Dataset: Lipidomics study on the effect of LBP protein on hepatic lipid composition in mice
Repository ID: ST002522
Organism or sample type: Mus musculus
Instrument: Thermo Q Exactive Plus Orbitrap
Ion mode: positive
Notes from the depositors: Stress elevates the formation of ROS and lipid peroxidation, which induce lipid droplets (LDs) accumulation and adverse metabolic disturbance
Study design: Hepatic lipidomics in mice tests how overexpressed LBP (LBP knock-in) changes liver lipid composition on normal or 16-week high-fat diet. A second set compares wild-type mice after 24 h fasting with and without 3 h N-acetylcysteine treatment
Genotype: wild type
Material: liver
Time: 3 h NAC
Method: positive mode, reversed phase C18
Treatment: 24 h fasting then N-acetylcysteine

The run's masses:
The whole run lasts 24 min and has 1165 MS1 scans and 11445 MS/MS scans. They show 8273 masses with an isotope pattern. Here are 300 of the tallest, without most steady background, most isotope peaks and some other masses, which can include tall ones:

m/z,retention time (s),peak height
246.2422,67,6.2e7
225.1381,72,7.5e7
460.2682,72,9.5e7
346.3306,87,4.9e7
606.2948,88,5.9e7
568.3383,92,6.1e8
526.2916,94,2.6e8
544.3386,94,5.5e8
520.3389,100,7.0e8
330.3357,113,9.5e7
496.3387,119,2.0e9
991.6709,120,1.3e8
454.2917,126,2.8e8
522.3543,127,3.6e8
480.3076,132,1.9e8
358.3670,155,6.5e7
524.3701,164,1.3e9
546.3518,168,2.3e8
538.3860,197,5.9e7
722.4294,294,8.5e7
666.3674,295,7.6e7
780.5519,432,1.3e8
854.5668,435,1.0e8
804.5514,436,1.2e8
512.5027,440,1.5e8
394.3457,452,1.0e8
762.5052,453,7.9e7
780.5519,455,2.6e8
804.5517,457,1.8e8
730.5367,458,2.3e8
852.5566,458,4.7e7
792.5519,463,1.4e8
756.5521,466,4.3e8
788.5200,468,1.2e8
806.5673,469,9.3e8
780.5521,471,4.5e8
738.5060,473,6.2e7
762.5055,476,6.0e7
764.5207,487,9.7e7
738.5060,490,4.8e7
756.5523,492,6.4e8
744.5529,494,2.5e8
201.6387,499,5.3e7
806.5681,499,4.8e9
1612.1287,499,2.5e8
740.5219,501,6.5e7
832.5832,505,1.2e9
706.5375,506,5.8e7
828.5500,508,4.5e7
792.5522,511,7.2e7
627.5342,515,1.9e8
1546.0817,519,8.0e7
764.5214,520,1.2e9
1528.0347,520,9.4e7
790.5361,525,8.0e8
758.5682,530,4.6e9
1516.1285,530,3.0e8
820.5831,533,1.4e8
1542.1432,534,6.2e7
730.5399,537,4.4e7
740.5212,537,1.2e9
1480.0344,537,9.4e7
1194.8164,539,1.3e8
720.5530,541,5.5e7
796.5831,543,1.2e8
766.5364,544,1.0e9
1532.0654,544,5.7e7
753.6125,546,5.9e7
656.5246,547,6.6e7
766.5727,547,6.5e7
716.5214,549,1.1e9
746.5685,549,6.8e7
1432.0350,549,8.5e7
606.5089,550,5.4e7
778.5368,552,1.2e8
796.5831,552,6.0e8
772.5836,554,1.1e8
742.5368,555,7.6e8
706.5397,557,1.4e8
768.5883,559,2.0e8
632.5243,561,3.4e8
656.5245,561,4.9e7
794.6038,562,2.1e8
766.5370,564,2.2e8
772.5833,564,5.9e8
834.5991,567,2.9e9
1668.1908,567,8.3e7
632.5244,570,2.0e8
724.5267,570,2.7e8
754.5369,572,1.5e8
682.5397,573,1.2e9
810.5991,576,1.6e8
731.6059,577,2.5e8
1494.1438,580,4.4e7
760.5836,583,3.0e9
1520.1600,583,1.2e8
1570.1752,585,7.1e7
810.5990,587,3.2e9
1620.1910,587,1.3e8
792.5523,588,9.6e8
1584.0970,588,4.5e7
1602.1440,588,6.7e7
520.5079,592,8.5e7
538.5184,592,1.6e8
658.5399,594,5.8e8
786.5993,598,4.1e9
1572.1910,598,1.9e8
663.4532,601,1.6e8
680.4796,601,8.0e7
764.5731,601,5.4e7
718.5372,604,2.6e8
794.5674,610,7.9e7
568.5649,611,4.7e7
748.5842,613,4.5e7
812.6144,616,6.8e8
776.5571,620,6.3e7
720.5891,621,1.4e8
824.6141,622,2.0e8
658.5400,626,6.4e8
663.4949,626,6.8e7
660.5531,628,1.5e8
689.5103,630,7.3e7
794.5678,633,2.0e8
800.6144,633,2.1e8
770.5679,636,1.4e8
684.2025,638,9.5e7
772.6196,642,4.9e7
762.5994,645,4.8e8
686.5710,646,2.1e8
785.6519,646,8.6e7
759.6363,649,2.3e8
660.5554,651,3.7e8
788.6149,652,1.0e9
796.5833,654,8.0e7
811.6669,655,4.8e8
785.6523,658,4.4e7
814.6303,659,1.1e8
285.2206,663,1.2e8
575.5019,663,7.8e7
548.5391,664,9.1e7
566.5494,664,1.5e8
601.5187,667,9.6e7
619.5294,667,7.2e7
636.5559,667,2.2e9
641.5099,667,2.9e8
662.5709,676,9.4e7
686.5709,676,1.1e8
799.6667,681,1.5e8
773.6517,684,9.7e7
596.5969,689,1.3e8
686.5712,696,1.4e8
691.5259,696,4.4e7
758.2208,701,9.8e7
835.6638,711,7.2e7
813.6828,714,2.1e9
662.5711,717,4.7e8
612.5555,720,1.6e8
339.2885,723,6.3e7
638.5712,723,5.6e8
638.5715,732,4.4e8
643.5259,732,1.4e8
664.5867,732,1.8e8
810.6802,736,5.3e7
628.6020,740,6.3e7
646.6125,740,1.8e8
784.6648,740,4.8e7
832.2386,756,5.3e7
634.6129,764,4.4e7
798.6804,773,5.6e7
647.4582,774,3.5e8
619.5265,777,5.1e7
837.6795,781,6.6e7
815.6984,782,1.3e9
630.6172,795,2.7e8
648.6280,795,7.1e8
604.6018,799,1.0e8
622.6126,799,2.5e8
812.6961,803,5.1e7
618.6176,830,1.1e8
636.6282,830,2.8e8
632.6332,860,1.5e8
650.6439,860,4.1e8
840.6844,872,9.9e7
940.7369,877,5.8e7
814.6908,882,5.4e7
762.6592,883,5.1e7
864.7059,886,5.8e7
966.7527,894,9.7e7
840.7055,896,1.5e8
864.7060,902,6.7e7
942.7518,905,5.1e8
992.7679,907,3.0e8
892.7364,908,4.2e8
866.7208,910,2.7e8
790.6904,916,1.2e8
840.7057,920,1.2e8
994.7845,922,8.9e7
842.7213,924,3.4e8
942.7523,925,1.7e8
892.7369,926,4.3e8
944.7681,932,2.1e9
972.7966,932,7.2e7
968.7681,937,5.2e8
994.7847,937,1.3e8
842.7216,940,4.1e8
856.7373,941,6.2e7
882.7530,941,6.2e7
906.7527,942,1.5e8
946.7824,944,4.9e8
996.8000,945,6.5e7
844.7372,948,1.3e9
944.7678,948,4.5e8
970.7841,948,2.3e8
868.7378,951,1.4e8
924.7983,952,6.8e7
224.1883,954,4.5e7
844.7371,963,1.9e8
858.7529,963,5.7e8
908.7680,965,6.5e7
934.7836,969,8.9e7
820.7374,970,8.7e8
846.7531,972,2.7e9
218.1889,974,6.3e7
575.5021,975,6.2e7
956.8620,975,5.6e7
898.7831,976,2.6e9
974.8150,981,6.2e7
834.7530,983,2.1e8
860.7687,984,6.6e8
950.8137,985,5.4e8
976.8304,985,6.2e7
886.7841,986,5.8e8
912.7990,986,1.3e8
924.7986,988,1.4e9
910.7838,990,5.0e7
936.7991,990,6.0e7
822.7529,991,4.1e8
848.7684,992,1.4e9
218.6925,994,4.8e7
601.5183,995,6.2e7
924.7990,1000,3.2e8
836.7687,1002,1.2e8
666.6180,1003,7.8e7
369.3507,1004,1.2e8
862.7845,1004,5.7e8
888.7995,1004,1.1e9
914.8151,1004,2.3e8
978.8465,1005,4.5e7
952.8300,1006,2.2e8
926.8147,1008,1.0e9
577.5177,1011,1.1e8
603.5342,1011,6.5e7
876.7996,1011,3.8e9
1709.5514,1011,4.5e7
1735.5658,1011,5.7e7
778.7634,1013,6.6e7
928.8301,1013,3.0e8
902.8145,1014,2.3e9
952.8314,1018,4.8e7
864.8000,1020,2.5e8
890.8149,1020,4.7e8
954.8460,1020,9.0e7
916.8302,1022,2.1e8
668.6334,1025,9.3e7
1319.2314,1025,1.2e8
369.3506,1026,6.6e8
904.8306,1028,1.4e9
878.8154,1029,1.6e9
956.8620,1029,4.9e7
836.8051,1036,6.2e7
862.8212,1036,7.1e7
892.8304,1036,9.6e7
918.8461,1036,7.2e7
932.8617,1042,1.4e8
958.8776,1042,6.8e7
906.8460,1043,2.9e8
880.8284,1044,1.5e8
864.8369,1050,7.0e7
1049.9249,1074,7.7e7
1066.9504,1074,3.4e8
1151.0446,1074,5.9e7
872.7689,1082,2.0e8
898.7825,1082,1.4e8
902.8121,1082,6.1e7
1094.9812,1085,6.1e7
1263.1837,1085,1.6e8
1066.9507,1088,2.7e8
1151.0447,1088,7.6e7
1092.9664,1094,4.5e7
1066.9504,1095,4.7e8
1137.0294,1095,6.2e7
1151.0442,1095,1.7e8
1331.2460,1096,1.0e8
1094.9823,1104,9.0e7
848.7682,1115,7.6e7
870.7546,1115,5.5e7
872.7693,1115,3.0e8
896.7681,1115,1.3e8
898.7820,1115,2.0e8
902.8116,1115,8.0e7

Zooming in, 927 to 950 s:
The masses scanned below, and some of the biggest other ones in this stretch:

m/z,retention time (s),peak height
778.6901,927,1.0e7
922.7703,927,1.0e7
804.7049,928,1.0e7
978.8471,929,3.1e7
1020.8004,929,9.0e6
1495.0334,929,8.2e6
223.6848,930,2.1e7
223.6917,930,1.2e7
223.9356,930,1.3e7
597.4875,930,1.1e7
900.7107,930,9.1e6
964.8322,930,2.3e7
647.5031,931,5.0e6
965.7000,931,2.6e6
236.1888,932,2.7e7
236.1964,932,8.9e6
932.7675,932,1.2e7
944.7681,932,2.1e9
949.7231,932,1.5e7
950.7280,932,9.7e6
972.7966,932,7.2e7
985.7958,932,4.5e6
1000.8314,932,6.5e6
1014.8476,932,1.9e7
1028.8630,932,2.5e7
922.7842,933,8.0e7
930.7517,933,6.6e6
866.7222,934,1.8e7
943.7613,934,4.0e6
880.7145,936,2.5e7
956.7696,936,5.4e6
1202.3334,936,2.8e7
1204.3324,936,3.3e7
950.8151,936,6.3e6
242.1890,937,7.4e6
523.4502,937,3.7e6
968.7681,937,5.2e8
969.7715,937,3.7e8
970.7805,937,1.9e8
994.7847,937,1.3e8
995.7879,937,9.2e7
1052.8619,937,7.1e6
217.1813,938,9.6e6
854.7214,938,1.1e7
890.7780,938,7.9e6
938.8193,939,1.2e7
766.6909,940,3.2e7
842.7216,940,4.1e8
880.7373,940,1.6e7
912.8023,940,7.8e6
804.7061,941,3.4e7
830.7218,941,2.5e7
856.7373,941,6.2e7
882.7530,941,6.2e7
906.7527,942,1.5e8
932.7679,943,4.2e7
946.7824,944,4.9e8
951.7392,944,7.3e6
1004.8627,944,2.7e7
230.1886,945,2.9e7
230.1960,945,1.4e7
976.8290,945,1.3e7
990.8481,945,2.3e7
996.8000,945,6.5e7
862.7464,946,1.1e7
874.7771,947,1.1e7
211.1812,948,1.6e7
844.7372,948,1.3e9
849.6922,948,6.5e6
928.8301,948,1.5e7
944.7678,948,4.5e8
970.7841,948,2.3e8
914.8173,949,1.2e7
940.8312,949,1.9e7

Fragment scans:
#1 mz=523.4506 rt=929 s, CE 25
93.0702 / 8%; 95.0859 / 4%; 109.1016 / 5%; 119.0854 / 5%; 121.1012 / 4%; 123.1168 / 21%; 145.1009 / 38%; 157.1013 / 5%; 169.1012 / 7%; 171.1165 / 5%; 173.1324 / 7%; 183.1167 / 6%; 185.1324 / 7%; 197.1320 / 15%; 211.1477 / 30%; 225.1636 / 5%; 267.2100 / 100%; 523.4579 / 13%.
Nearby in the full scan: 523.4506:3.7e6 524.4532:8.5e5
Fragment formulas: 211.1477 C16H19+, 197.1320 C15H17+, 145.1009 C11H13+, 123.1168 C9H15+. The ion is C36H59O2+.
Candidates, with the chance of each: CCCCCCCCCCCCCCCC(=O)OCC=C(C)C=CC=C(C)C#CC1=C(C)CCCC1(C)C as [M+H]+ (in silico): 7% | CCCCCCCCCCCCCCCC(=O)OCC=C(C)C(O)C#CC(C)=CCC1=C(C)CCCC1(C)C as [M+H-H2O]+: 3% | other: 90%

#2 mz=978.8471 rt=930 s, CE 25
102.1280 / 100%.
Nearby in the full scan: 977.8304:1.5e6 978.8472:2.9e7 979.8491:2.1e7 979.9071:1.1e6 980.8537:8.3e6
The ion is C63H112NO6+. A better scan would help confirm this.

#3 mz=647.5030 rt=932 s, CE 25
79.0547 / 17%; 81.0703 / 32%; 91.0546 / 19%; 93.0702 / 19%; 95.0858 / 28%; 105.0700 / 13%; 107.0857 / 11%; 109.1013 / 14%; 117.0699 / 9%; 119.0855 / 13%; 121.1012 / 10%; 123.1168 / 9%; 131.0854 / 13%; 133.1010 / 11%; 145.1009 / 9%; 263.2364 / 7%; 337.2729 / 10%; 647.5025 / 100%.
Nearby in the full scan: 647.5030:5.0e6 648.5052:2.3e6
Assigned product ions: 95.0858 C7H11+, 81.0703 C6H9+. Ion C43H67O4+, likely [M+H-H2O]+ of C43H68O5; structure open.

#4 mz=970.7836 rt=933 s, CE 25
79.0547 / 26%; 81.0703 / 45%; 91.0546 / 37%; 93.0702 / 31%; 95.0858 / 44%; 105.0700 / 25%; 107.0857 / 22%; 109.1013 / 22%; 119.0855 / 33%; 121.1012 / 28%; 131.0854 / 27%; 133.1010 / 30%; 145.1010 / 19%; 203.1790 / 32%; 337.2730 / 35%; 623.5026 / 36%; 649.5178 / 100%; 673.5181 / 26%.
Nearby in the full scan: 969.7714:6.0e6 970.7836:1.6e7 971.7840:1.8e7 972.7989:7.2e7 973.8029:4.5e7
Assigned product ions: 649.5178 C43H69O4+, 95.0858 C7H11+, 91.0546 C7H7+, 81.0703 C6H9+. triacylglycerol; TG 60:11; C63H100O6; [M+NH4]+.

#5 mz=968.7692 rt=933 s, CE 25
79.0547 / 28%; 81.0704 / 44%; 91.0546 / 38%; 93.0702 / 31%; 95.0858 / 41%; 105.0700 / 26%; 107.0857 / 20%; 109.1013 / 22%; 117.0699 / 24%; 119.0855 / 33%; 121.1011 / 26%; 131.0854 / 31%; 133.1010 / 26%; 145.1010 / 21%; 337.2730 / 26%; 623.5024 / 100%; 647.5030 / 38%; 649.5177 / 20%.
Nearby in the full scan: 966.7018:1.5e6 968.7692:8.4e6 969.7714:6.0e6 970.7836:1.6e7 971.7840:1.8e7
Assigned ions: 623.5024 C41H67O4+, 95.0858 C7H11+, 91.0546 C7H7+, 81.0704 C6H9+. Lipid: TG 60:12 (C63H98O6, [M+NH4]+).

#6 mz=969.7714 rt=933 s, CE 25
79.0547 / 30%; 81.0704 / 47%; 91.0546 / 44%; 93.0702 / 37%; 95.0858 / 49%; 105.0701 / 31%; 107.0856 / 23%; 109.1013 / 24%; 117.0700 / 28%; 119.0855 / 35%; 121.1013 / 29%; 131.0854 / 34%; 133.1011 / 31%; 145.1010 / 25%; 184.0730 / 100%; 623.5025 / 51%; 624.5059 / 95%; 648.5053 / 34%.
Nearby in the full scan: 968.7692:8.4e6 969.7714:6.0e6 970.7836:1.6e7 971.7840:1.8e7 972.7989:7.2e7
Small ions: 119.0855 C9H11+, 95.0858 C7H11+, 93.0702 C7H9+, 91.0546 C7H7+, 81.0704 C6H9+.

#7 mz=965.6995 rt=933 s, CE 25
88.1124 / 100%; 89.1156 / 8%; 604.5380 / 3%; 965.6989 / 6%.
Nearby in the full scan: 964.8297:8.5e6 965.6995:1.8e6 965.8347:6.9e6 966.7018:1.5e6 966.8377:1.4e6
The ion is C61H98KO6+. This ion alone may not settle the call. Much of the strong signal is not assigned to this ion. The spectrum may be mixed.

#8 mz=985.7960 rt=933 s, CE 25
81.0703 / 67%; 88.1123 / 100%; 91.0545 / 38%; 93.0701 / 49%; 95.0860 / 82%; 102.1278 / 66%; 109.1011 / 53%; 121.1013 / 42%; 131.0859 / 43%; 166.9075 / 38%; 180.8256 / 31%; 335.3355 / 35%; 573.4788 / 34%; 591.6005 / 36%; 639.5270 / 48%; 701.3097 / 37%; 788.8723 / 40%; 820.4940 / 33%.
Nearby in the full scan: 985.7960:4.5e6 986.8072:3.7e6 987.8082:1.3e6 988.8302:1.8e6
The ion is C63H105N2O6+. This ion alone may not settle the call.

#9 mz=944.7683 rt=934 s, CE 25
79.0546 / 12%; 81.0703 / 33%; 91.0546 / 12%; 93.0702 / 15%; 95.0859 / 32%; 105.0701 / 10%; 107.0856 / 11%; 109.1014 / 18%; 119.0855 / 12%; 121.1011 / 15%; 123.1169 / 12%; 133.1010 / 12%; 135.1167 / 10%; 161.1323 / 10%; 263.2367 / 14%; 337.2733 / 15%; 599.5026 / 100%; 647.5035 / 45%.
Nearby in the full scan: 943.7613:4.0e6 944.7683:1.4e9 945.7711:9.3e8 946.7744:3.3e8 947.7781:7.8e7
Elutes with scan 7, and the two masses fit one molecule, C61H98O6, as [M+K]+ there and [M+NH4]+ here. Assigned ions: 647.5035 C43H67O4+, 599.5026 C39H67O4+, 81.0703 C6H9+. Level 3: TG 58:10 | C61H98O6 | [M+NH4]+.

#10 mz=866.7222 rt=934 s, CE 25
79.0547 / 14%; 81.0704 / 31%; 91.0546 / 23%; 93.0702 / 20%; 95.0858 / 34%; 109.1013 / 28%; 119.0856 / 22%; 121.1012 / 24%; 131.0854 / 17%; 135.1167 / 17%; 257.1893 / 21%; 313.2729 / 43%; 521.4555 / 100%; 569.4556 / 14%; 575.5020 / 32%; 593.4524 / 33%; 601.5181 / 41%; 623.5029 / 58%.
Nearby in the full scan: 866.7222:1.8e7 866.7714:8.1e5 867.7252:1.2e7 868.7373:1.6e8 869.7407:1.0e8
Assigned ions: 623.5029 C41H67O4+, 601.5181 C39H69O4+, 521.4555 C33H61O4+. Ion C55H96NO6+, likely [M+NH4]+ of C55H92O6; structure open. Class: Glycerolipids.

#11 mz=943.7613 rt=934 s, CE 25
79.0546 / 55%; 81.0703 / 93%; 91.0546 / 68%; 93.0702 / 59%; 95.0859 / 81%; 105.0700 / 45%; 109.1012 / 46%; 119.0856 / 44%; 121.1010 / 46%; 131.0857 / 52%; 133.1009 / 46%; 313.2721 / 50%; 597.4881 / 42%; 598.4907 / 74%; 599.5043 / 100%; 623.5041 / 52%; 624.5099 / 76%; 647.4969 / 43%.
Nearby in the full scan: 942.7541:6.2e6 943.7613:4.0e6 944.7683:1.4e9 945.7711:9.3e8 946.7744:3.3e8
Tentative composition C61H100NO6+.

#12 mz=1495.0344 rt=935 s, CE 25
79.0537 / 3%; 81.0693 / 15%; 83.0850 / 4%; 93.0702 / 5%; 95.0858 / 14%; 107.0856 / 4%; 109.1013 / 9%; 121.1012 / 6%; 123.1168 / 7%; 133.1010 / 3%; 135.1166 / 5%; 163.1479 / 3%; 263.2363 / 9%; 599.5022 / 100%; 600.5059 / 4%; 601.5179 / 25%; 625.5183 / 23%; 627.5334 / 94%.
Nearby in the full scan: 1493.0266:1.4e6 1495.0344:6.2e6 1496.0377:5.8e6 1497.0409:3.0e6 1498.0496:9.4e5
Peaks explained: 95.0858 C7H11+, 81.0693 C6H9+. Tentative composition C83H150NO17P2+. Much of the strong signal is not assigned to this ion.

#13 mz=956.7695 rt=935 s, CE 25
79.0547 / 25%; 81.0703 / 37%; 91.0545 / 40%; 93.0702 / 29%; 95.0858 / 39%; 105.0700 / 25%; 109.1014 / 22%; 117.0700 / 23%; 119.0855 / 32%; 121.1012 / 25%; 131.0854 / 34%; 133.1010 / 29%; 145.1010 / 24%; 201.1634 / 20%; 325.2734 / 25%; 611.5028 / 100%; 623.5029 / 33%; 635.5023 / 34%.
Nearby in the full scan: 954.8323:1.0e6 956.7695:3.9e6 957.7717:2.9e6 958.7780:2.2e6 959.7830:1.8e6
Assigned ions: 635.5023 C42H67O4+, 611.5028 C40H67O4+, 131.0854 C10H11+, 95.0858 C7H11+, 91.0545 C7H7+, 81.0703 C6H9+. The ion is C62H102NO6+. Class: Glycerolipids.

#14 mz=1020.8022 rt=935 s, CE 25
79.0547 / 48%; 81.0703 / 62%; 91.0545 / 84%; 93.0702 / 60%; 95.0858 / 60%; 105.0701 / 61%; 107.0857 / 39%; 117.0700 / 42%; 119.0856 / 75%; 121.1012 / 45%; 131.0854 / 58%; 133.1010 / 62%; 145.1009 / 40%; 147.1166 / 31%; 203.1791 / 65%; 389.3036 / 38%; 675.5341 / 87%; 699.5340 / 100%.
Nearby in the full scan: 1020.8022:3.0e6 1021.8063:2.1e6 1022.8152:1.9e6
Fragments: 699.5340 C47H71O4+, 675.5341 C45H71O4+, 119.0856 C9H11+, 91.0545 C7H7+. Ion C67H106NO6+, likely [M+NH4]+ of C67H102O6; structure open. Class: Glycerolipids.

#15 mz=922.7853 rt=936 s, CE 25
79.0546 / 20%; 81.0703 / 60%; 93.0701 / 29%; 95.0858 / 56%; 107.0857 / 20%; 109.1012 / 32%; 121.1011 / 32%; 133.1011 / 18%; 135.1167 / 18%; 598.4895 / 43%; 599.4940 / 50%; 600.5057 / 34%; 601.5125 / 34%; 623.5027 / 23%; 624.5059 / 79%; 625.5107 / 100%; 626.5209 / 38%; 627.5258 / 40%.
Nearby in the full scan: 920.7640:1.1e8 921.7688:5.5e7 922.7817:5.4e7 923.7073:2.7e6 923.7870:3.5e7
Assigned ions: 623.5027 C41H67O4+, 121.1011 C9H13+, 109.1012 C8H13+, 95.0858 C7H11+, 93.0701 C7H9+, 81.0703 C6H9+. Tentative composition C59H104NO6+.

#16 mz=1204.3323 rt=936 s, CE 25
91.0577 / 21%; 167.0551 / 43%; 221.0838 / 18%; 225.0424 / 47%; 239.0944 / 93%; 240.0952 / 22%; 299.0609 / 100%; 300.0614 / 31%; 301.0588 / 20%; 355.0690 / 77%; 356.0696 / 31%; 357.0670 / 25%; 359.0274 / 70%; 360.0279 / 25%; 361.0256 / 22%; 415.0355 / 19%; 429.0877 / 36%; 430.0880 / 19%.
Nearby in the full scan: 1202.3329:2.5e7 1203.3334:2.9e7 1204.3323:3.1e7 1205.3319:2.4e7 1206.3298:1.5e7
Likely siloxane background ion.

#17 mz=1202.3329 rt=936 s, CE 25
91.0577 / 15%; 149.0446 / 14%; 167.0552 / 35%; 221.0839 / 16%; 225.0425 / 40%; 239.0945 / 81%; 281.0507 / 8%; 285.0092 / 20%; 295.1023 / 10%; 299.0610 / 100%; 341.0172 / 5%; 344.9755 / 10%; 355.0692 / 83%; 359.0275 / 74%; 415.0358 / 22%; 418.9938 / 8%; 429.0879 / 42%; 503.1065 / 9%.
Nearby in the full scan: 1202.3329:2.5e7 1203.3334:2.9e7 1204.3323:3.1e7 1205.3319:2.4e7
Likely siloxane background ion.

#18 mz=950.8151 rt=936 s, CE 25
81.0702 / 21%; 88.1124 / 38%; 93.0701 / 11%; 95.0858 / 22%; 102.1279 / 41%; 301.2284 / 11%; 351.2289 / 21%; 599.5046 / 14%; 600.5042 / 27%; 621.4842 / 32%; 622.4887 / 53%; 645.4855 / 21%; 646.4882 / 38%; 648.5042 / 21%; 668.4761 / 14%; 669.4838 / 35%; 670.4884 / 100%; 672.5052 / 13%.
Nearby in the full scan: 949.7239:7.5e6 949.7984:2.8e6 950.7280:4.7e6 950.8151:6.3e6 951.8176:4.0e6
Small ions: 102.1279 C6H16N+, 95.0858 C7H11+, 93.0701 C7H9+, 88.1124 C5H14N+, 81.0702 C6H9+.

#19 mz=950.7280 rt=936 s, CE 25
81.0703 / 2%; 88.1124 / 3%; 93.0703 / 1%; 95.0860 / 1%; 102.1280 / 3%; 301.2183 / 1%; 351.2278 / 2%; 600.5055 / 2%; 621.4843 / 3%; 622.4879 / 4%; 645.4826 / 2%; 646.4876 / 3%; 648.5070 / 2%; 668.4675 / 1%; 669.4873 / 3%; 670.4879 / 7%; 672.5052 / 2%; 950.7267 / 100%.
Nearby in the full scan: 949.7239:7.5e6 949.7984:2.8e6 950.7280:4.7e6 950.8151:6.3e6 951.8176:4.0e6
The ion is C61H98NaO6+. What was isolated is the M+1 isotope of that ion. The spectrum may be mixed.

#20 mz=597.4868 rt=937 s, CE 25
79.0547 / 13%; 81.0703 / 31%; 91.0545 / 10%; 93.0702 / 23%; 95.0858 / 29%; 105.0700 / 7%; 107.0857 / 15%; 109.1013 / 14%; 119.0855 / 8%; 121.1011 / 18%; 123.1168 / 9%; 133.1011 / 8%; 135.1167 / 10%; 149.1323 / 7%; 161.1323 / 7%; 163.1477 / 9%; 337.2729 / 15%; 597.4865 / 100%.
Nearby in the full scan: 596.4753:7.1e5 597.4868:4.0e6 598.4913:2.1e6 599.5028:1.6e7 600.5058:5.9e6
Assigned product ions: 121.1011 C9H13+, 95.0858 C7H11+, 93.0702 C7H9+, 81.0703 C6H9+. The ion is C39H65O4+. Class: Glycerolipids.

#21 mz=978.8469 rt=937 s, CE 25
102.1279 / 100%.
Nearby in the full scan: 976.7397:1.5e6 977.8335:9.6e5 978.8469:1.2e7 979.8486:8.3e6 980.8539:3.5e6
Tentative composition C63H112NO6+.

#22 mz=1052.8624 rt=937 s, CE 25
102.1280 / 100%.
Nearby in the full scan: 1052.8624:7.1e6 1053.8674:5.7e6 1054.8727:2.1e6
Tentative composition C69H114NO6+. A better scan would help confirm this.

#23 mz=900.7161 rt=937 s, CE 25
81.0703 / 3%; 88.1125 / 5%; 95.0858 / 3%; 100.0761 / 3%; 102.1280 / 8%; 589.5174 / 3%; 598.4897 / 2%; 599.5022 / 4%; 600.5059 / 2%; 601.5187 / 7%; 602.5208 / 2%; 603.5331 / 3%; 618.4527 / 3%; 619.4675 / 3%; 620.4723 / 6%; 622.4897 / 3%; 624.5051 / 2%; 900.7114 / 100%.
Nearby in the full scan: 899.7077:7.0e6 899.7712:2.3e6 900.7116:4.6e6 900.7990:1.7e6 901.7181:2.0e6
The ion is C57H96NaO6+. What was isolated is the M+1 isotope of that ion.

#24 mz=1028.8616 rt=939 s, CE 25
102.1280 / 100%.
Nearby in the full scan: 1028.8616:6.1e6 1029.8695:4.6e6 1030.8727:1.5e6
Tentative composition C67H114NO6+. A better scan would help confirm this.

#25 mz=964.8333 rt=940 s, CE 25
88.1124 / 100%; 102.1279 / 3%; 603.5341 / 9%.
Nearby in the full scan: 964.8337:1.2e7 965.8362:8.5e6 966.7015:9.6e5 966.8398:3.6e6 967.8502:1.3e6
Tentative composition C62H110NO6+. A better scan would help confirm this.

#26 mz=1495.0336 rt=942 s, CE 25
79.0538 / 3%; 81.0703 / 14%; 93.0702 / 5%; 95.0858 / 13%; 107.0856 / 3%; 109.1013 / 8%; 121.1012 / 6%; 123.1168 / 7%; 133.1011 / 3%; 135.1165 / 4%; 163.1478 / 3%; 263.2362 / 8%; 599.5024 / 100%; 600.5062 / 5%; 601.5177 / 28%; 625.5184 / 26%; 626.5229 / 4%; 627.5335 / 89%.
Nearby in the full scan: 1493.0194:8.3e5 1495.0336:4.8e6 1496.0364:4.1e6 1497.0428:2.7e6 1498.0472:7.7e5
Fragments: 123.1168 C9H15+, 121.1012 C9H13+, 109.1013 C8H13+, 95.0858 C7H11+, 93.0702 C7H9+, 81.0703 C6H9+. Tentative composition C83H150NO17P2+. Much of the strong signal is not assigned to this ion.

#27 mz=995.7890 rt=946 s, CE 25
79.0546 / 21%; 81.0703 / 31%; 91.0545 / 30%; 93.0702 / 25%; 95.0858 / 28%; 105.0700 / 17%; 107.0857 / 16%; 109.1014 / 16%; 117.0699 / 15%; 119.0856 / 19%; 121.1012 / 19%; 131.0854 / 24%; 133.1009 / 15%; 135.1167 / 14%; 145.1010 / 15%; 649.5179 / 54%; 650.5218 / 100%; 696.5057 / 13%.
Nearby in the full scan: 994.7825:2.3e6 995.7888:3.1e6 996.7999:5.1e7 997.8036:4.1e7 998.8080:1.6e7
The ion is C65H104NO6+. Class: Glycerolipids. What was isolated is the M+1 isotope of that ion.

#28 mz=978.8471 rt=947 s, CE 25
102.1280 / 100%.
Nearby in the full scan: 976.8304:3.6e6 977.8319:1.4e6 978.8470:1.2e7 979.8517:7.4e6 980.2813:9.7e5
Tentative composition C63H112NO6+.

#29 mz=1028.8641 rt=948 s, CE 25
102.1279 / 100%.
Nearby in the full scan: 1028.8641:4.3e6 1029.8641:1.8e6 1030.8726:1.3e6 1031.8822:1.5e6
Tentative composition C67H114NO6+. A better scan would help confirm this.

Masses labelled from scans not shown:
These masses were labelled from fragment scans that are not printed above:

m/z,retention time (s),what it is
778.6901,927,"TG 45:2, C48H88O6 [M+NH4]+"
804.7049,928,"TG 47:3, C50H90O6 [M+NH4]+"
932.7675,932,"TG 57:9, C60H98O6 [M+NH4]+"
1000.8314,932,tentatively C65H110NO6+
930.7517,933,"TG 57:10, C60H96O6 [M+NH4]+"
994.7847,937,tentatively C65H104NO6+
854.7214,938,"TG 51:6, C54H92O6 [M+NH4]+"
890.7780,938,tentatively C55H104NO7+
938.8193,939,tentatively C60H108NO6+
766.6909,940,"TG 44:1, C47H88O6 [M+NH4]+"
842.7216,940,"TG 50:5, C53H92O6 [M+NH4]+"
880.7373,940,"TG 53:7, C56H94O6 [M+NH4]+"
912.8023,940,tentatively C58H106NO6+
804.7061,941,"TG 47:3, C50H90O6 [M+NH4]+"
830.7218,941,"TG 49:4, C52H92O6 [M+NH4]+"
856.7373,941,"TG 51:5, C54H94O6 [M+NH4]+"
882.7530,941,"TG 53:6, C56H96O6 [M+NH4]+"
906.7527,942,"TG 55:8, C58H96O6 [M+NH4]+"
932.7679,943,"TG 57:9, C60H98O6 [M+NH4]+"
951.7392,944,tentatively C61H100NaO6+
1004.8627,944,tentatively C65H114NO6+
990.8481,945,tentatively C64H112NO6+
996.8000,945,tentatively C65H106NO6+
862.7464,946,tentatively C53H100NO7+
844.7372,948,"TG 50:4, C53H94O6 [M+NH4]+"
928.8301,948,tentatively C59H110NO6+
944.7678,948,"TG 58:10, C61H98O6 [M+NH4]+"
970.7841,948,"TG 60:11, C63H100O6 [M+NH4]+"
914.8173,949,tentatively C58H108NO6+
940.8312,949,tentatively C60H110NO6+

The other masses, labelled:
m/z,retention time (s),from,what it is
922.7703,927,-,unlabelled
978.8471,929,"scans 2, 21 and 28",probably C63H112NO6+
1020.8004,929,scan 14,probably C67H102O6 [M+NH4]+
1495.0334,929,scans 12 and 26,tentatively C83H150NO17P2+ (the spectrum may be mixed)
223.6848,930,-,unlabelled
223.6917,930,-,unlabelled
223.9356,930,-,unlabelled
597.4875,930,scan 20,C39H65O4+
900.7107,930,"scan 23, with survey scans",probably an isotope peak of 899.7077
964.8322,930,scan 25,tentatively C62H110NO6+
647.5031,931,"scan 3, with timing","C43H67O4+, probably an in-source fragment of the molecule that gives 944.7681 (TG 58:10)"
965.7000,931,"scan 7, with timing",probably [M+K]+ of the molecule that gives 944.7681 (TG 58:10)
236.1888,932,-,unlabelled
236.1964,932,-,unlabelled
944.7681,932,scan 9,"TG 58:10, C61H98O6 [M+NH4]+"
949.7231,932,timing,probably [M+Na]+ of the molecule that gives 944.7681 (TG 58:10)
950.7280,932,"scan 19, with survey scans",probably an isotope peak of 949.7231
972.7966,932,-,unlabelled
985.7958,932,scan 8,probably C63H105N2O6+
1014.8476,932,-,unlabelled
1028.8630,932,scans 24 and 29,tentatively C67H114NO6+
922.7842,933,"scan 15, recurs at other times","tentatively C59H104NO6+ (perhaps background, or a peak's tail)"
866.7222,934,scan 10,probably C55H92O6 [M+NH4]+
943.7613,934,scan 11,perhaps an isotope peak of C61H100NO6+
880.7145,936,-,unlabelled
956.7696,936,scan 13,C62H102NO6+
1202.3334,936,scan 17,probably a siloxane background ion
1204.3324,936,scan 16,probably a siloxane background ion
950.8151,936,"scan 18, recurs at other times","unlabelled (perhaps background, or a peak's tail)"
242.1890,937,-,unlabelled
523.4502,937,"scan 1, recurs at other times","C36H59O2+ (perhaps background, or a peak's tail)"
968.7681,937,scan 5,"TG 60:12, C63H98O6 [M+NH4]+"
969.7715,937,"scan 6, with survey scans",probably an isotope peak of 968.7681
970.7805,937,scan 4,"TG 60:11, C63H100O6 [M+NH4]+"
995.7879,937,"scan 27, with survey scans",probably an isotope peak of 994.7847
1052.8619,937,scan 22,tentatively C69H114NO6+
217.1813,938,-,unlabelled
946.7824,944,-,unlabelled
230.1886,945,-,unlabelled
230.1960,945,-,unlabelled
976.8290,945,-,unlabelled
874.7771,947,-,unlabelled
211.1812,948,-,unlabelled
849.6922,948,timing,probably [M+Na]+ of the molecule that gives 844.7372 (TG 50:4)

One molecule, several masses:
- At 932 s, 4 masses probably come from one molecule, TG 58:10 (C61H98O6): 944.7681 [M+NH4]+, 949.7231 [M+Na]+, 965.7000 [M+K]+ and 647.5031 fragment.
- At 948 s, 2 masses probably come from one molecule, TG 50:4 (C53H94O6): 844.7372 [M+NH4]+ and 849.6922 [M+Na]+.